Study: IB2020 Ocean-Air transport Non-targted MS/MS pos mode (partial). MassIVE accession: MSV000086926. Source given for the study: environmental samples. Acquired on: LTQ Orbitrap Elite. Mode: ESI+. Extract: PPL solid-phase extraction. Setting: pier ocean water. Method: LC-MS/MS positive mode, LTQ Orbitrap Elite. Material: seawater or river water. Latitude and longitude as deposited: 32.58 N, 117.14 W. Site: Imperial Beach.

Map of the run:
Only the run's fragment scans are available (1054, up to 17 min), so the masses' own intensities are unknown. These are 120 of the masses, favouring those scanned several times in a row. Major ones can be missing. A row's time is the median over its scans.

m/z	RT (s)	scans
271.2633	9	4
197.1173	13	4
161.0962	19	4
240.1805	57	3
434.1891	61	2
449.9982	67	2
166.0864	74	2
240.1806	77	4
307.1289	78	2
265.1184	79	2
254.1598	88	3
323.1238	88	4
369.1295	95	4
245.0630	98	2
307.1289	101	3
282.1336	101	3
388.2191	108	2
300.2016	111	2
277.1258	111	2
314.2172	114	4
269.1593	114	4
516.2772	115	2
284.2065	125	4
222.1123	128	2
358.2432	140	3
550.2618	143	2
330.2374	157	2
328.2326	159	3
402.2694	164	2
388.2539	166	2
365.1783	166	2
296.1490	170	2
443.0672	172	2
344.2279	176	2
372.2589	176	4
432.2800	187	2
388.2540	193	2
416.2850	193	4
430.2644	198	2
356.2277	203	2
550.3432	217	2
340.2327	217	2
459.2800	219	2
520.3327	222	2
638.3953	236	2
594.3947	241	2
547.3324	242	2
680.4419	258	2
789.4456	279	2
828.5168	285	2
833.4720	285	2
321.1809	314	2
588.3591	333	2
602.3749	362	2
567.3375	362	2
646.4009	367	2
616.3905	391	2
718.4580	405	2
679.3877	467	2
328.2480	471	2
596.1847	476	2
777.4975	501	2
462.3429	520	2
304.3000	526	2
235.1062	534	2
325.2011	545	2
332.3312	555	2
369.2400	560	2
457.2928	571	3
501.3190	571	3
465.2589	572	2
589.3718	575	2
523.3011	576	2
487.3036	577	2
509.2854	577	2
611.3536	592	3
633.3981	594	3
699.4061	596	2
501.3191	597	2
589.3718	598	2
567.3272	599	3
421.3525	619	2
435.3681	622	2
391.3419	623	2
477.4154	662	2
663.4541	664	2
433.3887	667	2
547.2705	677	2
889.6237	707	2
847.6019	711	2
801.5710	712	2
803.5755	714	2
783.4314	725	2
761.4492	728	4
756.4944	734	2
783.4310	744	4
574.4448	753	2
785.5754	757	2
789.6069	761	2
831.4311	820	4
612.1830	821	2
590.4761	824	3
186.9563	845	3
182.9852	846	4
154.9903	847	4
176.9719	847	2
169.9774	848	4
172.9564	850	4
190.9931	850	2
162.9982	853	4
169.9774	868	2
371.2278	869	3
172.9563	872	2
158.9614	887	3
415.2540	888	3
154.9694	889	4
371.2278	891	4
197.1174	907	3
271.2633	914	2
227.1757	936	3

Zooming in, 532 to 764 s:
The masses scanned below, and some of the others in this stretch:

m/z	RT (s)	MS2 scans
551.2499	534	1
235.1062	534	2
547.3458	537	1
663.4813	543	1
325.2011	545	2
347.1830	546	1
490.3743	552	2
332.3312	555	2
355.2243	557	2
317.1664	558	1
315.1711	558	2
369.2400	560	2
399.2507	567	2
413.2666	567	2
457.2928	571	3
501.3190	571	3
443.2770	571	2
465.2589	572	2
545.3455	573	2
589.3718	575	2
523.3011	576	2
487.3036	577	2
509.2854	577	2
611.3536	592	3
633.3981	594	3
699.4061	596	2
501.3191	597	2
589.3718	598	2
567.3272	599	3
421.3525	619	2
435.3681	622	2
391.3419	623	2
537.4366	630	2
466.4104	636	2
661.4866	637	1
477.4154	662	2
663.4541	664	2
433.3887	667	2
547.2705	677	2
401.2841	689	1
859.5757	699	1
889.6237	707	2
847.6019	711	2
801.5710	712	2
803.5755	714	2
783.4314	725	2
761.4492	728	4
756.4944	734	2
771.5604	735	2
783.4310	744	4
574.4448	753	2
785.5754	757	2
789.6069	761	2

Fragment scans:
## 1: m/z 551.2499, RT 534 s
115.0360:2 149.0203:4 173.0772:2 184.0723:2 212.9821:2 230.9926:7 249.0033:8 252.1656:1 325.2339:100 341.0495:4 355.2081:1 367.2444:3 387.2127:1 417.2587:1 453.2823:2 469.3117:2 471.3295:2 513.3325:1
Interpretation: Likely the lipid SQMG 14:0 (C23H44O11S, [M+Na]+).
Peaks: 341.0495: C9H18NaO10S+ | 325.2339: C17H34NaO4+ | 249.0033: C6H10NaO7S+ | 230.9926: C6H8NaO6S+

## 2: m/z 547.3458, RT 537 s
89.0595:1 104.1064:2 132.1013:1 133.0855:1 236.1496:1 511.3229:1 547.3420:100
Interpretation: Precursor loses 2 H2O to 511.3229. Fragments with one fitting formula: 132.1013 C6H14NO2+, 104.1064 C5H14NO+, 89.0595 C4H9O2+. Possible markers: 104.1064 (choline), 89.0595 (polyethylene glycol unit).

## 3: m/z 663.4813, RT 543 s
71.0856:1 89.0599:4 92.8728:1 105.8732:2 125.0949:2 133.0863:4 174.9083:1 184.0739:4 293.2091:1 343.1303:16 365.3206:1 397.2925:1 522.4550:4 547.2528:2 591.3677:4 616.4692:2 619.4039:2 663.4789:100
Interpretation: Ion formula probably C37H68NaO8+. Another ion of the same compound would help confirm this.

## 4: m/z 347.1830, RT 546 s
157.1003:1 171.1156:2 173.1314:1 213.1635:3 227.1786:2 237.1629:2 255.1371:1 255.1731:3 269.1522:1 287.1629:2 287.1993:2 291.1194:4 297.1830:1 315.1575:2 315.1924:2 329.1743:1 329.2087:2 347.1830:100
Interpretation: Ion formula probably C18H28NaO5+.
Peaks: 347.1830: precursor | 291.1194: C14H20NaO5+ | 287.1629: C18H23O3+ | 269.1522: C18H21O2+ | 255.1731: C18H23O+ | 255.1371: C17H19O2+ | 227.1786: C17H23+ | 213.1635: C16H21+ | 173.1314: C13H17+ | 171.1156: C13H15+ | 157.1003: C12H13+

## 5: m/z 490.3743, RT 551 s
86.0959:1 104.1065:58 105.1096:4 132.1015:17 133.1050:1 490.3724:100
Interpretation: Likely LDGCC 16:0, CCCCCCCCCCCCCCCC(=O)OCC(O)COC(OCC[N+](C)(C)C)C(=O)[O-] or a close isomer (C26H51NO7, [M+H]+).
Peaks: 490.3724: precursor | 132.1015: C6H14NO2+ | 104.1065: C5H14NO+

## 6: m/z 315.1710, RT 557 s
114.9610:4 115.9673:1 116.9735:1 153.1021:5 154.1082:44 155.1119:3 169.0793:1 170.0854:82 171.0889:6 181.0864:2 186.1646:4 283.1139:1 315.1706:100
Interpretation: Fragments with one fitting formula: 154.1082 C6H12N5+, 153.1021 C8H13N2O+.

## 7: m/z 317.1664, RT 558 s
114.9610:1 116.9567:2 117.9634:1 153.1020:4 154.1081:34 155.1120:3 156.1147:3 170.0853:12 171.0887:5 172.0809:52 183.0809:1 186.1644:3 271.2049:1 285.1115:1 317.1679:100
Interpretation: Fragments with one fitting formula: 154.1081 C6H12N5+, 153.1020 C8H13N2O+.

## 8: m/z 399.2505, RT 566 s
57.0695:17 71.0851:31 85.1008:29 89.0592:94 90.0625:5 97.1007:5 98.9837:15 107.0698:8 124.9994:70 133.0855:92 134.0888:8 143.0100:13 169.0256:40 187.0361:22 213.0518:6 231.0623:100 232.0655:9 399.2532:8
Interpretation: [M+H]+ of C18H39O7P; a weak lead is 2-[2-(2-dodecoxyethoxy)ethoxy]ethyl dihydrogen phosphate, CCCCCCCCCCCCOCCOCCOCCOP(=O)(O)O or something close to it. Likely class: Organic phosphoric acids and derivatives.
Peaks: 399.2532: precursor | 231.0623: C6H16O7P+ | 213.0518: C6H14O6P+ | 187.0361: C4H12O6P+ | 169.0256: C4H10O5P+ | 143.0100: C2H8O5P+ | 124.9994: C2H6O4P+ | 107.0698: C4H11O3+ | 98.9837: H4O4P+ | 97.1007: C7H13+ | 89.0592: C4H9O2+ | 85.1008: C6H13+ | 71.0851: C5H11+ | 57.0695: C4H9+
Chance of each structure for C18H39O7P [M+H]+: 2-[2-(2-dodecoxyethoxy)ethoxy]ethyl dihydrogen phosphate, CCCCCCCCCCCCOCCOCCOCCOP(=O)(O)O 39% | none of these 61%

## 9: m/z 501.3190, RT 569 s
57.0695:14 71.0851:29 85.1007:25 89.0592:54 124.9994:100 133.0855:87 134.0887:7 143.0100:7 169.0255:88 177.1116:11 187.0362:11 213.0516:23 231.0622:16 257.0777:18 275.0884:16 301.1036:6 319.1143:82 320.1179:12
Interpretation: [M+H]+ of C23H49O9P; a weak lead is CCCCCCCCCCCCCOCCOCCOCCOCCOCCOP(=O)(O)O or something close to it. Likely class: Organic phosphoric acids and derivatives.
Peaks: 319.1143: C10H24O9P+ | 301.1036: C10H22O8P+ | 275.0884: C8H20O8P+ | 257.0777: C8H18O7P+ | 231.0622: C6H16O7P+ | 213.0516: C6H14O6P+ | 187.0362: C4H12O6P+ | 177.1116: C8H17O4+ | 169.0255: C4H10O5P+ | 143.0100: C2H8O5P+ | 124.9994: C2H6O4P+ | 89.0592: C4H9O2+ | 85.1007: C6H13+ | 71.0851: C5H11+ | 57.0695: C4H9+
Chance of each structure for C23H49O9P [M+H]+: CCCCCCCCCCCCCOCCOCCOCCOCCOCCOP(=O)(O)O 21% | none of these 79%

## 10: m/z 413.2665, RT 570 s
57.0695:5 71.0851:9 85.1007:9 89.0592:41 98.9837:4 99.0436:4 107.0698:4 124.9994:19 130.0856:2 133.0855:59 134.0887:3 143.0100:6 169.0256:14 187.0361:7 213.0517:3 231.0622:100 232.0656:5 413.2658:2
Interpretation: [M+H]+ of C19H41O7P; a weak lead is 2-[2-(2-tridecoxyethoxy)ethoxy]ethyl dihydrogen phosphate, CCCCCCCCCCCCCOCCOCCOCCOP(=O)(O)O or something close to it. Likely class: Organic phosphoric acids and derivatives.
Peaks: 413.2658: precursor | 231.0622: C6H16O7P+ | 187.0361: C4H12O6P+ | 169.0256: C4H10O5P+ | 143.0100: C2H8O5P+ | 124.9994: C2H6O4P+ | 89.0592: C4H9O2+ | 85.1007: C6H13+ | 71.0851: C5H11+ | 57.0695: C4H9+
Chance of each structure for C19H41O7P [M+H]+: 2-[2-(2-tridecoxyethoxy)ethoxy]ethyl dihydrogen phosphate, CCCCCCCCCCCCCOCCOCCOCCOP(=O)(O)O 37% | CC(C)CCCCCCCCCCOCCOCCOCCOP(=O)(O)O 23% | CCCCCCCCCCCCCOP(=O)(O)OCCOCCOCCO 3% | none of these 37%

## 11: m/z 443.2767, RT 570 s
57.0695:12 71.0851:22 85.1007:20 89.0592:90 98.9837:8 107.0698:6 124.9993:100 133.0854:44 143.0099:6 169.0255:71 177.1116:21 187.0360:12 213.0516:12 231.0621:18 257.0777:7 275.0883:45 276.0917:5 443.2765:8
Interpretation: [M+H]+ of C20H43O8P; a weak lead is CCCCCCCCCCCCOCCOCCOCCOCCOP(=O)(O)O or something close to it. Likely class: Organic phosphoric acids and derivatives.
Peaks: 443.2765: precursor | 275.0883: C8H20O8P+ | 257.0777: C8H18O7P+ | 231.0621: C6H16O7P+ | 213.0516: C6H14O6P+ | 187.0360: C4H12O6P+ | 177.1116: C8H17O4+ | 169.0255: C4H10O5P+ | 143.0099: C2H8O5P+ | 124.9993: C2H6O4P+ | 107.0698: C4H11O3+ | 98.9837: H4O4P+ | 89.0592: C4H9O2+ | 85.1007: C6H13+ | 71.0851: C5H11+ | 57.0695: C4H9+

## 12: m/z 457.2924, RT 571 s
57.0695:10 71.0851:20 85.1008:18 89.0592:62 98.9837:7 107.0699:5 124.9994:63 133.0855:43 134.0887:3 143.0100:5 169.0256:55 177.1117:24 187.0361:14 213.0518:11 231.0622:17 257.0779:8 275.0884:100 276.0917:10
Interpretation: [M+H]+ of C21H45O8P; a weak lead is CCCCCCCCCCCCCOCCOCCOCCOCCOP(=O)(O)O or something close to it. Likely class: Organic phosphoric acids and derivatives.
Peaks: 275.0884: C8H20O8P+ | 257.0779: C8H18O7P+ | 231.0622: C6H16O7P+ | 213.0518: C6H14O6P+ | 187.0361: C4H12O6P+ | 177.1117: C8H17O4+ | 169.0256: C4H10O5P+ | 143.0100: C2H8O5P+ | 124.9994: C2H6O4P+ | 107.0699: C4H11O3+ | 98.9837: H4O4P+ | 89.0592: C4H9O2+ | 85.1008: C6H13+ | 71.0851: C5H11+ | 57.0695: C4H9+
Chance of each structure for C21H45O8P [M+H]+: CCCCCCCCCCCCCOCCOCCOCCOCCOP(=O)(O)O 32% | CC(C)CCCCCCCCCCOCCOCCOCCOCCOP(=O)(O)O (in silico) 3% | none of these 65%

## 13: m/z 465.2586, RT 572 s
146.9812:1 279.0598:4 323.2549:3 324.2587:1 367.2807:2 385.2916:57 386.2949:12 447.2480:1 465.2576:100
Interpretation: Appears at about the same time as scan 11, and together they fit one molecule, C20H43O8P, as [M+H]+ there and [M+Na]+ here. Likely CCCCCCCCCCCCOCCOCCOCCOCCOP(=O)(O)O or a close isomer (C20H43O8P, [M+Na]+). Likely class: Organic phosphoric acids and derivatives.
Peaks: 465.2576: precursor | 385.2916: C20H42NaO5+ | 323.2549: C18H36NaO3+ | 279.0598: C8H17NaO7P+

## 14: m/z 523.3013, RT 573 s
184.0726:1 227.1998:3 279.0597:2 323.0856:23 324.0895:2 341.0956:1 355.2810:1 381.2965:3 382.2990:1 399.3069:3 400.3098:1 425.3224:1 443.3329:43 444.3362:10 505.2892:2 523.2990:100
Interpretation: Elutes with scan 9, and together they fit one molecule, C23H49O9P, as [M+H]+ there and [M+Na]+ here. So this ion is probably C23H49NaO9P+.
Peaks: 523.2990: precursor | 505.2892: C23H47NaO8P+ | 443.3329: C23H48NaO6+ | 399.3069: C21H44NaO5+ | 381.2965: C21H42NaO4+ | 323.0856: C10H21NaO8P+ | 227.1998: C14H27O2+
Chance of each structure for C23H49O9P [M+Na]+: CCCCCCCCCCCCCOCCOCCOCCOCCOCCOP(=O)(O)O 32% | CC(C)CCCCCCCCCCOCCOCCOCCOCCOCCOP(=O)(O)O (in silico) 5% | none of these 63%

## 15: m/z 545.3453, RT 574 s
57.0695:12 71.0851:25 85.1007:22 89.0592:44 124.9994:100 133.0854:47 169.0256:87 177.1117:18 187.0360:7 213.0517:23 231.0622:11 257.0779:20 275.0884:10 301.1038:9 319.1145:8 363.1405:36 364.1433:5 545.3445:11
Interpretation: [M+H]+ of C25H53O10P; a weak lead is CCCCCCCCCCCCCOCCOCCOCCOCCOCCOCCOP(=O)(O)O or something close to it. Likely class: Organic phosphoric acids and derivatives.
Peaks: 545.3445: precursor | 363.1405: C12H28O10P+ | 319.1145: C10H24O9P+ | 301.1038: C10H22O8P+ | 275.0884: C8H20O8P+ | 257.0779: C8H18O7P+ | 231.0622: C6H16O7P+ | 213.0517: C6H14O6P+ | 187.0360: C4H12O6P+ | 177.1117: C8H17O4+ | 169.0256: C4H10O5P+ | 124.9994: C2H6O4P+ | 89.0592: C4H9O2+ | 85.1007: C6H13+ | 71.0851: C5H11+ | 57.0695: C4H9+
Chance of each structure for C25H53O10P [M+H]+: CCCCCCCCCCCCCOCCOCCOCCOCCOCCOCCOP(=O)(O)O 18% | CC(C)CCCCCCCCCCOCCOCCOCCOCCOCCOCCOP(=O)(O)O 8% | none of these 74%

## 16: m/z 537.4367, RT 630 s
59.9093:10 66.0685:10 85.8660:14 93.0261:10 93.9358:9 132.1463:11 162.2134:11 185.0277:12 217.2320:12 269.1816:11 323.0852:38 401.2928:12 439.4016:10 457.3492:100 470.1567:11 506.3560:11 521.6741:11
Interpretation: Ion formula probably C29H61O8+. Another ion of the same compound would help confirm this.

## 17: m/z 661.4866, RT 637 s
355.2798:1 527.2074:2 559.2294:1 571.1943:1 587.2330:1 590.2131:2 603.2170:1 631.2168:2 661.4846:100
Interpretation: Composition C34H70NaO10+; not identified further. Another ion of the same compound would help confirm this.

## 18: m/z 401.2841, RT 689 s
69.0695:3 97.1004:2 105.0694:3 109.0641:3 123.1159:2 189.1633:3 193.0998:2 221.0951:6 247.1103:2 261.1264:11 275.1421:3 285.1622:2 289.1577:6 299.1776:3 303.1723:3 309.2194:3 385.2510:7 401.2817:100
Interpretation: Ranked ion formulas (unconfirmed): C29H37O+, score 0.90. Under C29H37O+: assigned ions: 385.2510 C28H33O+, 309.2194 C22H29O+, 303.1723 C22H23O+, 299.1776 C23H23+, 289.1577 C21H21O+, 285.1622 C22H21+, 275.1421 C20H19O+, 261.1264 C19H17O+, 247.1103 C18H15O+, 221.0951 C16H13O+, 193.0998 C15H13+, 189.1633 C14H21+, 123.1159 C9H15+, 109.0641 C7H9O+, 105.0694 C8H9+, 97.1004 C7H13+, 69.0695 C5H9+.

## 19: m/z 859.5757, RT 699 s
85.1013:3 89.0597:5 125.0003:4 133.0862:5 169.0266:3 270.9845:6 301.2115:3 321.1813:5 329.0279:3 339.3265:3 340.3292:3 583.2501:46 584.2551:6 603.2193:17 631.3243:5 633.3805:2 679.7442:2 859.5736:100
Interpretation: Fragments with one fitting formula: 89.0597 C4H9O2+, 85.1013 C6H13+.

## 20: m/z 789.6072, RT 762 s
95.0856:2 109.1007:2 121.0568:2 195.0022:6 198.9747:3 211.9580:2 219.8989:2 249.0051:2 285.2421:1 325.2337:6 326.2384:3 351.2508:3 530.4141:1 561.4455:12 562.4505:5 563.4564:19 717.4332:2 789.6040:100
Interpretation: Fragments with one fitting formula: 109.1007 C8H13+, 95.0856 C7H11+.

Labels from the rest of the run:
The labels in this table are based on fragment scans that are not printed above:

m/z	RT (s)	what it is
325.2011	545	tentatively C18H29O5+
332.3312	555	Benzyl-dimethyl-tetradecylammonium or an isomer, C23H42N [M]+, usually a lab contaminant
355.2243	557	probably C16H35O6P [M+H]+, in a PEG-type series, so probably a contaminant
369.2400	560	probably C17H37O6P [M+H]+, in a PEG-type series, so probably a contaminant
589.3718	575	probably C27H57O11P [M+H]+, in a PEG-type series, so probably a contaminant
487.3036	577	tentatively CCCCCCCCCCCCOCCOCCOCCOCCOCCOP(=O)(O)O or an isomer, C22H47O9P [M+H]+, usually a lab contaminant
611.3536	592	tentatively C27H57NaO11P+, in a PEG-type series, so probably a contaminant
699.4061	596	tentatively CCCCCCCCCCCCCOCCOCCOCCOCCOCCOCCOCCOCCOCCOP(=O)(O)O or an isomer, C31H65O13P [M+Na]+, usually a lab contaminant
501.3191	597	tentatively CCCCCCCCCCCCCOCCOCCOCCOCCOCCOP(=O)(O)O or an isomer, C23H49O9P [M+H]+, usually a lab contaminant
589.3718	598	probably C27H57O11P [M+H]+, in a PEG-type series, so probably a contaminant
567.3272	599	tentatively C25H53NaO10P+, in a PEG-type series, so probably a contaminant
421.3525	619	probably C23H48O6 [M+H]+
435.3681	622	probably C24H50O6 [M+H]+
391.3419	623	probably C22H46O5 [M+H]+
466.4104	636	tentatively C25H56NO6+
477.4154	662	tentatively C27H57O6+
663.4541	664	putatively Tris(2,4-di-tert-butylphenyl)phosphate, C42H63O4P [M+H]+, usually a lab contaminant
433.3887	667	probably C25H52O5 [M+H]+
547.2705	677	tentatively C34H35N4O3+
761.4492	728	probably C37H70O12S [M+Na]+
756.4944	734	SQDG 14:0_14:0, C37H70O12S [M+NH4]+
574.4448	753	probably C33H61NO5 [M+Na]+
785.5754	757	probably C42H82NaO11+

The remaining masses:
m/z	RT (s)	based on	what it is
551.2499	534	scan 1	likely SQMG 14:0, C23H44O11S [M+Na]+
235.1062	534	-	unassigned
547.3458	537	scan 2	unassigned
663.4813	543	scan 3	tentatively C37H68NaO8+
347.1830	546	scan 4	tentatively C18H28NaO5+
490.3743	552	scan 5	likely LDGCC 16:0 or an isomer, C26H51NO7 [M+H]+
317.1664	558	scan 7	unassigned
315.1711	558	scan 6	unassigned
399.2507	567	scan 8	tentatively 2-[2-(2-dodecoxyethoxy)ethoxy]ethyl dihydrogen phosphate or an isomer, C18H39O7P [M+H]+, usually a lab contaminant
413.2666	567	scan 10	tentatively 2-[2-(2-tridecoxyethoxy)ethoxy]ethyl dihydrogen phosphate or an isomer, C19H41O7P [M+H]+, usually a lab contaminant
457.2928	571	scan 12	tentatively CCCCCCCCCCCCCOCCOCCOCCOCCOP(=O)(O)O or an isomer, C21H45O8P [M+H]+, usually a lab contaminant
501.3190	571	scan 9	tentatively CCCCCCCCCCCCCOCCOCCOCCOCCOCCOP(=O)(O)O or an isomer, C23H49O9P [M+H]+, usually a lab contaminant
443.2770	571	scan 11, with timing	probably [M+H]+ of the molecule that gives 465.2589 (likely CCCCCCCCCCCCOCCOCCOCCOCCOP(=O)(O)O or an isomer), usually a lab contaminant
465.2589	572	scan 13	likely CCCCCCCCCCCCOCCOCCOCCOCCOP(=O)(O)O or an isomer, C20H43O8P [M+Na]+, usually a lab contaminant
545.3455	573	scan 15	tentatively CCCCCCCCCCCCCOCCOCCOCCOCCOCCOCCOP(=O)(O)O or an isomer, C25H53O10P [M+H]+, usually a lab contaminant
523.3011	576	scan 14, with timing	probably [M+Na]+ of the molecule that gives 501.3190 (tentatively CCCCCCCCCCCCCOCCOCCOCCOCCOCCOP(=O)(O)O or an isomer), usually a lab contaminant
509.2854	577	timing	probably [M+Na]+ of the molecule that gives 487.3036 (tentatively CCCCCCCCCCCCOCCOCCOCCOCCOCCOP(=O)(O)O or an isomer), usually a lab contaminant
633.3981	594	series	probably a PEG-type polymer or detergent, in a series 44.026 Da apart in neutral mass
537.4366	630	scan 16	tentatively C29H61O8+
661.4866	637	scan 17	probably C34H70NaO10+
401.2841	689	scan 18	unassigned
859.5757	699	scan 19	unassigned
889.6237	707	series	probably a PEG-type polymer or detergent, in a series 44.026 Da apart in neutral mass
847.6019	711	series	probably a PEG-type polymer or detergent, in a series 44.026 Da apart in neutral mass
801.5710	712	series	probably a PEG-type polymer or detergent, in a series 44.026 Da apart in neutral mass
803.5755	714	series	probably a PEG-type polymer or detergent, in a series 44.026 Da apart in neutral mass
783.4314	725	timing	probably [M+2Na-H]+ of the molecule that gives 761.4492 (C37H70O12S)
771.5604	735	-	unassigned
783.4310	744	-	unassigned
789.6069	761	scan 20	unassigned

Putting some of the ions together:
- At 571 s, 2 masses probably come from one molecule, tentatively CCCCCCCCCCCCCOCCOCCOCCOCCOCCOP(=O)(O)O or an isomer (C23H49O9P), usually a lab contaminant: 501.3190 [M+H]+ and 523.3011 [M+Na]+.
- At 572 s, 2 masses probably come from one molecule, likely CCCCCCCCCCCCOCCOCCOCCOCCOP(=O)(O)O or an isomer (C20H43O8P), usually a lab contaminant: 465.2589 [M+Na]+ and 443.2770 [M+H]+.
- At 577 s, 2 masses probably come from one molecule, tentatively CCCCCCCCCCCCOCCOCCOCCOCCOCCOP(=O)(O)O or an isomer (C22H47O9P), usually a lab contaminant: 487.3036 [M+H]+ and 509.2854 [M+Na]+.
- At 728 s, 2 masses probably come from one molecule, C37H70O12S: 761.4492 [M+Na]+ and 783.4314 [M+2Na-H]+.